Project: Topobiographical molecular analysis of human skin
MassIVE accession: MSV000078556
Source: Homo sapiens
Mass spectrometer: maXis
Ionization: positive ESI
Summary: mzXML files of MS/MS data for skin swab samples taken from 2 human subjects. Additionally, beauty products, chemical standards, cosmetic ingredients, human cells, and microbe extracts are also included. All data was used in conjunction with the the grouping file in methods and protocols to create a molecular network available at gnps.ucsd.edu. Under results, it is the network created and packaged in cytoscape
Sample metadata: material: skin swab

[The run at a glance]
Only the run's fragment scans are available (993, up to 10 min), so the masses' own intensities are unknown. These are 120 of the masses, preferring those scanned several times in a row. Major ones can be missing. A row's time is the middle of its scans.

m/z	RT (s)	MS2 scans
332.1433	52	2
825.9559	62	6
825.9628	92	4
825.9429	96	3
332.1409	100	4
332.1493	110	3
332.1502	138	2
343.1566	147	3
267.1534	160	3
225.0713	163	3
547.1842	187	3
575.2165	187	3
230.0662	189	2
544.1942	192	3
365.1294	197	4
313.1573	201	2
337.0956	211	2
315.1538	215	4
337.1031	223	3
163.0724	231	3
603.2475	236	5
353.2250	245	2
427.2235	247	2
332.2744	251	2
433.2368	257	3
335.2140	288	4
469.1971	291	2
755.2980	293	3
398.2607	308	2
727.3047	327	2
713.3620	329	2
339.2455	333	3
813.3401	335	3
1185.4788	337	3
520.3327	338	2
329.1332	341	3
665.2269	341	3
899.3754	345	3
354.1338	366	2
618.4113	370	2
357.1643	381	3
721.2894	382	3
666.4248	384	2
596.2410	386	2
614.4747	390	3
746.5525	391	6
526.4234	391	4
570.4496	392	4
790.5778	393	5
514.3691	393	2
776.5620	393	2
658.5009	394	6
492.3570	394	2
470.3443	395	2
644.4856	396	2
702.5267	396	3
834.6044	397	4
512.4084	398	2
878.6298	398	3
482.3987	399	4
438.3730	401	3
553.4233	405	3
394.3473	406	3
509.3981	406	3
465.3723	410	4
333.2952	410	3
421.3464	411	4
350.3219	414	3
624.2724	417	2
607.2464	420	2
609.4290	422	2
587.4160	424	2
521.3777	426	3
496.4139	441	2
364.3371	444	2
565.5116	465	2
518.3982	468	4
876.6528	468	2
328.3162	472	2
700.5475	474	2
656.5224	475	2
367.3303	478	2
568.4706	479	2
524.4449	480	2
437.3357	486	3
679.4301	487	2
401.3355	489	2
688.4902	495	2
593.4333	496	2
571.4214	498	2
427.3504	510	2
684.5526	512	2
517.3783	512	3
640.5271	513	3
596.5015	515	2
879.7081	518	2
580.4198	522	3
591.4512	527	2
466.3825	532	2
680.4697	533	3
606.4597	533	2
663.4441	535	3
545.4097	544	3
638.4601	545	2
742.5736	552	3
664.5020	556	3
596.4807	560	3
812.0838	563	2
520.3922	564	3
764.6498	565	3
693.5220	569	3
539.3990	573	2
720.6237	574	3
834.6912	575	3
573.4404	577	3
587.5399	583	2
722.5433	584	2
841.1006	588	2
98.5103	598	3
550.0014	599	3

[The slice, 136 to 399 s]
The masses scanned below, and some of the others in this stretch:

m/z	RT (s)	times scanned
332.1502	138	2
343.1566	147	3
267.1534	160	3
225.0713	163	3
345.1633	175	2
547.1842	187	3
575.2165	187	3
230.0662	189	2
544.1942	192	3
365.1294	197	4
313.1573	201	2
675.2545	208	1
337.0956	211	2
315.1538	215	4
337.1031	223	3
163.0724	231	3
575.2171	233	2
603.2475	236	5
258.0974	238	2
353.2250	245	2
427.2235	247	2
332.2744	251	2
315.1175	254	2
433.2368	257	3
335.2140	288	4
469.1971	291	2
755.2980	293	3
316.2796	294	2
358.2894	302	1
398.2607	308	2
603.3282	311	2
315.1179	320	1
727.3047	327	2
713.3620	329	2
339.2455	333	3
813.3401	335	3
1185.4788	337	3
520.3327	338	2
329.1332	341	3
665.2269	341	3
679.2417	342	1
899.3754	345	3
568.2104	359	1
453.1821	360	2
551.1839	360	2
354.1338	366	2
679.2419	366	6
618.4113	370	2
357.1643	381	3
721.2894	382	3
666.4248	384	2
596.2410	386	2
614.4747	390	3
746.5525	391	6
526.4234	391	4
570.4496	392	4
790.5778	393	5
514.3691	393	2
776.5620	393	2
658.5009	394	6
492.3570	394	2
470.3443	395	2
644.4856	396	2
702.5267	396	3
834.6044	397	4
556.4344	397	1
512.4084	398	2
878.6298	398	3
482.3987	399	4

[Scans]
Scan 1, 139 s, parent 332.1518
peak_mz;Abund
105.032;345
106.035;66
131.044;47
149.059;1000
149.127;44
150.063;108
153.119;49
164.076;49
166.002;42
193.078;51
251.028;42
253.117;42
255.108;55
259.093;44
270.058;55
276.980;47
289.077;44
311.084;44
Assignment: Tentatively Diethylene glycol dibenzoate, O=C(OCCOCCOC(=O)c1ccccc1)c1ccccc1 (C18H18O5, [M+NH4]+). A better scan would help confirm this. Estimated probability 0.60.
Chance of each structure for C18H18O5 [M+NH4]+: Diethylene glycol dibenzoate, O=C(OCCOCCOC(=O)c1ccccc1)c1ccccc1 60%; something else 40%

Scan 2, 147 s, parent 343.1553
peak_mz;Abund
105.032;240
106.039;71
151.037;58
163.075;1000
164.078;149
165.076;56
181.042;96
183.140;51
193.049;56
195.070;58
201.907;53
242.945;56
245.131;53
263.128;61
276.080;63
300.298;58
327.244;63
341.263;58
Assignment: [M+H]+ of C20H22O5; probably Di(propylene glycol) dibenzoate, CC(COCC(C)OC(=O)c1ccccc1)OC(=O)c1ccccc1 or a near isomer. Estimated probability 0.78. Class: Benzene and substituted derivatives.
Chance of each structure for C20H22O5 [M+H]+: Di(propylene glycol) dibenzoate, CC(COCC(C)OC(=O)c1ccccc1)OC(=O)c1ccccc1 28%; 2-(2-benzoyloxypropoxy)propyl benzoate, CC(COC(=O)c1ccccc1)OCC(C)OC(=O)c1ccccc1 11%; 3-(3-benzoyloxypropoxy)propyl benzoate, O=C(OCCCOCCCOC(=O)c1ccccc1)c1ccccc1 10%; 2-(1-benzoyloxypropan-2-yloxy)propyl benzoate, CC(COC(=O)c1ccccc1)OC(C)COC(=O)c1ccccc1 9%; something else 42%

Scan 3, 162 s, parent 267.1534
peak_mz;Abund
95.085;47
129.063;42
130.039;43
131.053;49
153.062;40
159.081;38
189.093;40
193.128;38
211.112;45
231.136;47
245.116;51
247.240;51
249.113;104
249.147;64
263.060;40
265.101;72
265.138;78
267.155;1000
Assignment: Ion formula probably C13H24NaO4+. A better scan would help confirm this.

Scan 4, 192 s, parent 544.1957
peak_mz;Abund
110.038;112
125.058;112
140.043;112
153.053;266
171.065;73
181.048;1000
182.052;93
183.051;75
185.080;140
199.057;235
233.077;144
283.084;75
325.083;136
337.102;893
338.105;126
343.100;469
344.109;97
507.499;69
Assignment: Ion formula probably C24H34NO13+. A better scan would help confirm this. Estimated probability 0.77.

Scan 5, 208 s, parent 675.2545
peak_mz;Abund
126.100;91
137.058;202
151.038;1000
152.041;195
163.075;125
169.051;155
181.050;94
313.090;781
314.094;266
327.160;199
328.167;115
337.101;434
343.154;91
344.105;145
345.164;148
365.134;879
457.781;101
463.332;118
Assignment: Fragments: 313.090 C14H17O8+, 151.038 C8H7O3+. Ion C34H43O14+, likely [M+H]+ of C34H42O14; structure open. Estimated probability 0.92.
Chance of each structure for C34H42O14 [M+H]+: COc1cc(CC(CO)C(CO)Cc2ccc(OC3OC(COC(=O)c4ccc(O)c(OC)c4)C(O)C(O)C3O)c(OC)c2)ccc1O 48%; something else 52%

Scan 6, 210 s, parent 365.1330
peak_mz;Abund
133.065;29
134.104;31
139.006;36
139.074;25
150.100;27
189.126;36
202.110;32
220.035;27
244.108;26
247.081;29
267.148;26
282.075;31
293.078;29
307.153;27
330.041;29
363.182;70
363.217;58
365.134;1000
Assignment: Ion formula probably C29H17+. Possibly formed in the source.

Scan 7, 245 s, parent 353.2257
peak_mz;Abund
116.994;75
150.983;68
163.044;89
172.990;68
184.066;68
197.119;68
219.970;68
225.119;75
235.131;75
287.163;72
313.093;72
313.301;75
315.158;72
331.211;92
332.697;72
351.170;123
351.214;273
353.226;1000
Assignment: Ion formula probably C18H34NaO5+. Another ion of the same compound would help confirm this.

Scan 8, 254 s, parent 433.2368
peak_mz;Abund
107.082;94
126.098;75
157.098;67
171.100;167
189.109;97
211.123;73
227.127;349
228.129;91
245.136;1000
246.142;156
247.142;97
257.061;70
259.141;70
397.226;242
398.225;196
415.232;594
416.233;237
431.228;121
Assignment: Fragments: 415.232 C21H35O8+, 245.136 C12H21O5+. Ion formula probably C21H37O9+.

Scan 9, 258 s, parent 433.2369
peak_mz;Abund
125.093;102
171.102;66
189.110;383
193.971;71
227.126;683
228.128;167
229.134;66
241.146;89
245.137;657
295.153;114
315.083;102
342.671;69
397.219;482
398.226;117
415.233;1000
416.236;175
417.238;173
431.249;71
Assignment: Peaks explained: 415.233 C21H35O8+, 227.126 C12H19O4+. Ion formula probably C21H37O9+.

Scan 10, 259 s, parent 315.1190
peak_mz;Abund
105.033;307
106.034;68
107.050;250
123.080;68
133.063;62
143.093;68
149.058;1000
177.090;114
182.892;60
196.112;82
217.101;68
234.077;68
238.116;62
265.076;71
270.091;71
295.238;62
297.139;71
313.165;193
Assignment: Tentatively Diethylene glycol dibenzoate, O=C(OCCOCCOC(=O)c1ccccc1)c1ccccc1 or a related isomer (C18H18O5, [M+H]+). A better scan would help confirm this. Estimated probability 0.52.
Chance of each structure for C18H18O5 [M+H]+: Diethylene glycol dibenzoate, O=C(OCCOCCOC(=O)c1ccccc1)c1ccccc1 31%; something else 69%

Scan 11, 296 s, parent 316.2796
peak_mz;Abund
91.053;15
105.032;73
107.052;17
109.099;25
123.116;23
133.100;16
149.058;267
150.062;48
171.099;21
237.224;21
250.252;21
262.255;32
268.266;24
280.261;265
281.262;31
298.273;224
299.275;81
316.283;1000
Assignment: Assigned ions: 298.273 C18H36NO2+, 280.261 C18H34NO+, 123.116 C9H15+. Ion formula probably C18H38NO3+.

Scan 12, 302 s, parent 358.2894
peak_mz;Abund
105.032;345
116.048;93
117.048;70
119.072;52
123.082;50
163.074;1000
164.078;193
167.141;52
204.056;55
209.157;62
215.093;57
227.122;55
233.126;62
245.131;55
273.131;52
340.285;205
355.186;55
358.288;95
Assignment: Ion formula probably C18H41NNaO4+. Another ion of the same compound would help confirm this.

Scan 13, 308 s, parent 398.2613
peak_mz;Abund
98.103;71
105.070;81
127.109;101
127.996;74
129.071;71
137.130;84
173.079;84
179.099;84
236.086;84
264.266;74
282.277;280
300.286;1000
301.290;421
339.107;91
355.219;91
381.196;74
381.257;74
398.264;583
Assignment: Neutral losses: H3PO4 to 300.286. Assigned ions: 355.219 C16H36O6P+, 300.286 C18H38NO2+, 137.130 C10H17+. Tentatively the lipid SPBP 18:0;O3 (C18H40NO6P, [M+H]+). Estimated probability 0.58.

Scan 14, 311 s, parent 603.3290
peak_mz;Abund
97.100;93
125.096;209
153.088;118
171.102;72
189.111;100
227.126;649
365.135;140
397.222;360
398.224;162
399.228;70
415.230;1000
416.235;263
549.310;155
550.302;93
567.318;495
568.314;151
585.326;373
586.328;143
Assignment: Peaks explained: 585.326 C30H49O11+, 567.318 C30H47O10+, 415.230 C21H35O8+, 397.222 C21H33O7+, 227.126 C12H19O4+, 125.096 C8H13O+. Ion formula probably C30H51O12+.

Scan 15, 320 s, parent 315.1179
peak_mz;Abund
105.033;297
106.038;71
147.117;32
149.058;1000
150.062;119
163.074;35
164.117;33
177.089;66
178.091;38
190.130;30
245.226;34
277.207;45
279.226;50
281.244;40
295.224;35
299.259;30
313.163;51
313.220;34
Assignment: Assigned product ions: 177.089 C11H13O2+, 149.058 C9H9O2+, 105.033 C7H5O+. [M+H]+ of C18H18O5, probably Diethylene glycol dibenzoate, O=C(OCCOCCOC(=O)c1ccccc1)c1ccccc1. Estimated probability 0.82.
Chance of each structure for C18H18O5 [M+H]+: Diethylene glycol dibenzoate, O=C(OCCOCCOC(=O)c1ccccc1)c1ccccc1 82%; something else 18%

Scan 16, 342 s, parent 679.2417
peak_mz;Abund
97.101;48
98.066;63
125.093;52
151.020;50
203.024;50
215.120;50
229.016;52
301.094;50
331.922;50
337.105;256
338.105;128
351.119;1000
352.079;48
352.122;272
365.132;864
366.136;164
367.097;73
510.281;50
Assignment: Fragment formulas: 151.020 C8H7OS+, 97.101 C7H13+. Ion formula probably C35H35N8O5S+. Estimated probability 0.58.

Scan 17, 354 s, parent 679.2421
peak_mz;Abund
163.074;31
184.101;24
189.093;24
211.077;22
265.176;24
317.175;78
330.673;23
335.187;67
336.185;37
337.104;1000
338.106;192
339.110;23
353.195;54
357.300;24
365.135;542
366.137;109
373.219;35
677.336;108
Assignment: Ion formula probably C35H35N8O5S+. A better scan would help confirm this. Estimated probability 0.70.
Chance of each structure for C35H34N8O5S [M+H]+: [C-]#[N+]C(=Cc1cc2c(s1)-c1ccc(N(C)CCOC(=O)NCc3ccc(COc4nc(N)nc5nc[nH]c45)cc3)cc1C2(C)C)C(=O)OC 21%; COC(=O)C(C#N)=Cc1cc2c(s1)-c1ccc(N(C)CCOC(=O)NCc3ccc(COc4nc(N)nc5nc[nH]c45)cc3)cc1C2(C)C 11%; something else 68%

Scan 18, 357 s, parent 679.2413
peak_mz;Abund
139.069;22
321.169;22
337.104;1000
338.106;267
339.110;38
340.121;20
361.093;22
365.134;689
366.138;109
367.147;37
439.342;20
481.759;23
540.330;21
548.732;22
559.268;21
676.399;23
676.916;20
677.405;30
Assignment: Ion formula probably C35H35N8O5S+. A better scan would help confirm this. Estimated probability 0.71.
Chance of each structure for C35H34N8O5S [M+H]+: [C-]#[N+]C(=Cc1cc2c(s1)-c1ccc(N(C)CCOC(=O)NCc3ccc(COc4nc(N)nc5nc[nH]c45)cc3)cc1C2(C)C)C(=O)OC 21%; COC(=O)C(C#N)=Cc1cc2c(s1)-c1ccc(N(C)CCOC(=O)NCc3ccc(COc4nc(N)nc5nc[nH]c45)cc3)cc1C2(C)C 11%; something else 68%

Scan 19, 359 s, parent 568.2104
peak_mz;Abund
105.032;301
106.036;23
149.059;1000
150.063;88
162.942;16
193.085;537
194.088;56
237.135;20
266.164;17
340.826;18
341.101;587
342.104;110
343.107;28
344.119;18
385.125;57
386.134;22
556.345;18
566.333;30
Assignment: Assigned ions: 341.101 C19H17O6+, 149.059 C9H9O2+. Ion C30H34NO10+, likely [M+NH4]+ of C30H30O10; structure open. Estimated probability 0.96. Class: Benzene and substituted derivatives.
Chance of each structure for C30H30O10 [M+NH4]+: O=C(OCCOCCOC(=O)c1ccc(C(=O)OCCOCCOC(=O)c2ccccc2)cc1)c1ccccc1 (in silico) 13%; O=C(OCCOCCOC(=O)c1ccccc1C(=O)OCCOCCOC(=O)c1ccccc1)c1ccccc1 (in silico) 7%; something else 80%

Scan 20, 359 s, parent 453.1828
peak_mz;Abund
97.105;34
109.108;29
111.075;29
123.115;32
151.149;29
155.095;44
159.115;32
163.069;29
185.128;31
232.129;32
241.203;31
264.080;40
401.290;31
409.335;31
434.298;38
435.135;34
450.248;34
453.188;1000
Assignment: Ion formula probably C24H30NaO7+. Another ion of the same compound would help confirm this.

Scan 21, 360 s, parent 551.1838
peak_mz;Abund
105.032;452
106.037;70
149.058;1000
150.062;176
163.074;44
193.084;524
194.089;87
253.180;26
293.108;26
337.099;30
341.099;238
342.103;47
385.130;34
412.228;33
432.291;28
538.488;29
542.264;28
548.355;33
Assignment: Comes out with scan 19, and the two masses fit one molecule, C30H30O10, as [M+NH4]+ there and [M+H]+ here. So this ion is probably C30H31O10+.
Chance of each structure for C30H30O10 [M+H]+: O=C(OCCOCCOC(=O)c1ccccc1C(=O)OCCOCCOC(=O)c1ccccc1)c1ccccc1 (in silico) 22%; something else 78%

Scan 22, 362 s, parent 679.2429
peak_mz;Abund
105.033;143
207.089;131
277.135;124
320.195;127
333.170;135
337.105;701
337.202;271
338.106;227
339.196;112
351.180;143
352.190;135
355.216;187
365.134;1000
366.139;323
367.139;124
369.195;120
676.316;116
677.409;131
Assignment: Ion formula probably C35H35N8O5S+. A better scan would help confirm this. Estimated probability 0.65.
Chance of each structure for C35H34N8O5S [M+H]+: [C-]#[N+]C(=Cc1cc2c(s1)-c1ccc(N(C)CCOC(=O)NCc3ccc(COc4nc(N)nc5nc[nH]c45)cc3)cc1C2(C)C)C(=O)OC 21%; COC(=O)C(C#N)=Cc1cc2c(s1)-c1ccc(N(C)CCOC(=O)NCc3ccc(COc4nc(N)nc5nc[nH]c45)cc3)cc1C2(C)C 11%; something else 68%

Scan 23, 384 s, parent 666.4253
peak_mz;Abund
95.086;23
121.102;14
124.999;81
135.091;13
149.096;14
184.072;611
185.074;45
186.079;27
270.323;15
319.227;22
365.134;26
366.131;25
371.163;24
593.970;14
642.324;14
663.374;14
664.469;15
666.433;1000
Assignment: Fragment formulas: 184.072 C5H15NO4P+, 124.999 C2H6O4P+. Tentatively the lipid PC 25:1;O2 (C33H64NO10P, [M+H]+). Estimated probability 0.56.

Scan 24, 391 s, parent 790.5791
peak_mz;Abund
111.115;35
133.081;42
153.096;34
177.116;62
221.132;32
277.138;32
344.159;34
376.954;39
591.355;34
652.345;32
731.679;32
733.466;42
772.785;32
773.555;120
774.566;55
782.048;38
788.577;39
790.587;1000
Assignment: Neutral losses: NH3 to 773.555. Ion formula probably C39H84NO14+. A better scan would help confirm this.

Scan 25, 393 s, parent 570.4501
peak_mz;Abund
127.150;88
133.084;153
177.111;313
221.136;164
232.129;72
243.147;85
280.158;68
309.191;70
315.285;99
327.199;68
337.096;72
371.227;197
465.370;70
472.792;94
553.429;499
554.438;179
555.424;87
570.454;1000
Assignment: Fragments: 553.429 C36H57O4+, 465.370 C32H49O2+, 315.285 C19H39O3+. Ion formula probably C36H60NO4+. Estimated probability 0.58.

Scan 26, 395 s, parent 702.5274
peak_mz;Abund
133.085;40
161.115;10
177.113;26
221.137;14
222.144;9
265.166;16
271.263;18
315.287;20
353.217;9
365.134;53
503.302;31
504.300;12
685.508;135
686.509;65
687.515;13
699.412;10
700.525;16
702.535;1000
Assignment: Ion formula probably C35H76NO12+. A better scan would help confirm this. Estimated probability 0.69.
Chance of each structure for C35H72O12 [M+NH4]+: CCCCCCCCCCCCCOCCOCCOCCOCCOCCOCCOCCOCCOCCOCCOCCO 19%; CC(C)CCCCCCCCCCOCCOCCOCCOCCOCCOCCOCCOCCOCCOCCOCCO 4%; something else 77%

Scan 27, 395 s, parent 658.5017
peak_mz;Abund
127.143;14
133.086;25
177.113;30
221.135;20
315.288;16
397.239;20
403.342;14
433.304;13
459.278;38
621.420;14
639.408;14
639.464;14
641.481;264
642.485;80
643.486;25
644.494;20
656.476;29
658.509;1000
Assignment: Ion C33H72NO11+, likely [M+NH4]+ of C33H68O11; structure open. Estimated probability 0.90. Class: Organooxygen compounds. A better scan would help confirm this.
Chance of each structure for C33H68O11 [M+NH4]+: C13-Alcohol-10-ethoxylate, CCCCCCCCCCCCCOCCOCCOCCOCCOCCOCCOCCOCCOCCOCCO 37%; CC(C)CCCCCCCCCCOCCOCCOCCOCCOCCOCCOCCOCCOCCOCCO 10%; something else 53%

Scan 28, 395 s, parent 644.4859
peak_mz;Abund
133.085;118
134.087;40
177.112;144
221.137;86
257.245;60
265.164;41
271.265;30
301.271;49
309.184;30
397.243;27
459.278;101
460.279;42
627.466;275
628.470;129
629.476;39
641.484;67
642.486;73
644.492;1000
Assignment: Fragments: 627.466 C32H67O11+, 177.112 C8H17O4+. Ion C32H70NO11+, likely [M+NH4]+ of C32H66O11; structure open. Estimated probability 0.81.

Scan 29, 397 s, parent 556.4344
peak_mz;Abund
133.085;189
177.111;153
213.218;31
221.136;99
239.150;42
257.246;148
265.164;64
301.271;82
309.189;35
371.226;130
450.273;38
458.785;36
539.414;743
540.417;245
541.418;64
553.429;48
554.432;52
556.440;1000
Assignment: Assigned ions: 539.414 C28H59O9+, 133.085 C6H13O3+. Ion C28H62NO9+, likely [M+NH4]+ of C28H58O9; structure open. Estimated probability 0.98. Class: Organooxygen compounds.
Chance of each structure for C28H58O9 [M+NH4]+: Octaethylene glycol monododecyl ether, CCCCCCCCCCCCOCCOCCOCCOCCOCCOCCOCCOCCO 46%; something else 54%

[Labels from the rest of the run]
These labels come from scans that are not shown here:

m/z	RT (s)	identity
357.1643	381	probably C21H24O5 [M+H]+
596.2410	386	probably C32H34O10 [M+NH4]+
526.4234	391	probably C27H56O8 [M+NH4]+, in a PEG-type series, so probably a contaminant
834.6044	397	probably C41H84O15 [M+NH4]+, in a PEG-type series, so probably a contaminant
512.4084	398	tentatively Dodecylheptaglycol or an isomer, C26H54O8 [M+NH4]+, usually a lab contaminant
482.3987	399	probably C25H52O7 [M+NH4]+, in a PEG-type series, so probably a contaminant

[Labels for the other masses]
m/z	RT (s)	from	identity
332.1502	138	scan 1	tentatively Diethylene glycol dibenzoate, C18H18O5 [M+NH4]+, usually a lab contaminant
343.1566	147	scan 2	likely Di(propylene glycol) dibenzoate or an isomer, C20H22O5 [M+H]+, usually a lab contaminant
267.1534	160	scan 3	tentatively C13H24NaO4+
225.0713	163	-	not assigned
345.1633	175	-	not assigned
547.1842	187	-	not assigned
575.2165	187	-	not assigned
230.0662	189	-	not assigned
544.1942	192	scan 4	tentatively C24H34NO13+
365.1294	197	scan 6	tentatively C29H17+
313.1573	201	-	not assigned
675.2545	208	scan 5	probably C34H42O14 [M+H]+
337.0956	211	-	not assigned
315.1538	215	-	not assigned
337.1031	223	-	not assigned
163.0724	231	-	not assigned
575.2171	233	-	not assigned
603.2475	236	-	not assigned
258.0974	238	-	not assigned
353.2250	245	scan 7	tentatively C18H34NaO5+
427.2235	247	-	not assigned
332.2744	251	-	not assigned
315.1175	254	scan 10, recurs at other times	tentatively Diethylene glycol dibenzoate or an isomer, C18H18O5 [M+H]+, usually a lab contaminant (perhaps background, or a peak's tail)
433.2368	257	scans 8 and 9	tentatively C21H37O9+
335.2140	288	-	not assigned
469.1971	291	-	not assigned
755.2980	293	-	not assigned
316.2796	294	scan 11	tentatively C18H38NO3+
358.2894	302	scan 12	tentatively C18H41NNaO4+
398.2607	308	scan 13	tentatively SPBP 18:0;O3, C18H40NO6P [M+H]+
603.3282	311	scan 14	tentatively C30H51O12+
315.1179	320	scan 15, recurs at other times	likely Diethylene glycol dibenzoate, C18H18O5 [M+H]+, usually a lab contaminant (perhaps background, or a peak's tail)
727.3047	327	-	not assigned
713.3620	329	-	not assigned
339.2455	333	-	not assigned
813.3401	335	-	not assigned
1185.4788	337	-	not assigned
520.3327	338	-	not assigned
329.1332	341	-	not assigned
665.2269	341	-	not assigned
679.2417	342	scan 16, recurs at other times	tentatively C35H35N8O5S+ (perhaps background, or a peak's tail)
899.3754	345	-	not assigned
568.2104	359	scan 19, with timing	probably [M+NH4]+ of the molecule that gives 551.1839 (C30H30O10)
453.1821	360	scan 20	tentatively C24H30NaO7+
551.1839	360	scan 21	probably C30H30O10 [M+H]+
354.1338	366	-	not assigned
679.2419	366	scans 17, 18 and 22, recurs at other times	tentatively C35H35N8O5S+ (perhaps background, or a peak's tail)
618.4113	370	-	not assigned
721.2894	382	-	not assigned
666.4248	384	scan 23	tentatively PC 25:1;O2, C33H64NO10P [M+H]+
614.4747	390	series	likely an ethoxylated polymer, in a series with steps of C2H4O
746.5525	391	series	likely an ethoxylated polymer, in a series with steps of C2H4O
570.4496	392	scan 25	tentatively C36H60NO4+, in a PEG-type series, so probably a contaminant
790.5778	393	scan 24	tentatively C39H84NO14+, in a PEG-type series, so probably a contaminant
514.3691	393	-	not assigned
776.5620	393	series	likely an ethoxylated polymer, in a series with steps of C2H4O
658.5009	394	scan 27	probably C33H68O11 [M+NH4]+, in a PEG-type series, so probably a contaminant
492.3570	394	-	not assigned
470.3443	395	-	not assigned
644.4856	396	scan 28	probably C32H66O11 [M+NH4]+, in a PEG-type series, so probably a contaminant
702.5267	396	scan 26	tentatively C35H76NO12+, in a PEG-type series, so probably a contaminant
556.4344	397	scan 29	probably C28H58O9 [M+NH4]+, in a PEG-type series, so probably a contaminant
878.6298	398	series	likely an ethoxylated polymer, in a series with steps of C2H4O

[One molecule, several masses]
- At 360 s, 2 masses probably come from one molecule, C30H30O10: 551.1839 [M+H]+ and 568.2104 [M+NH4]+.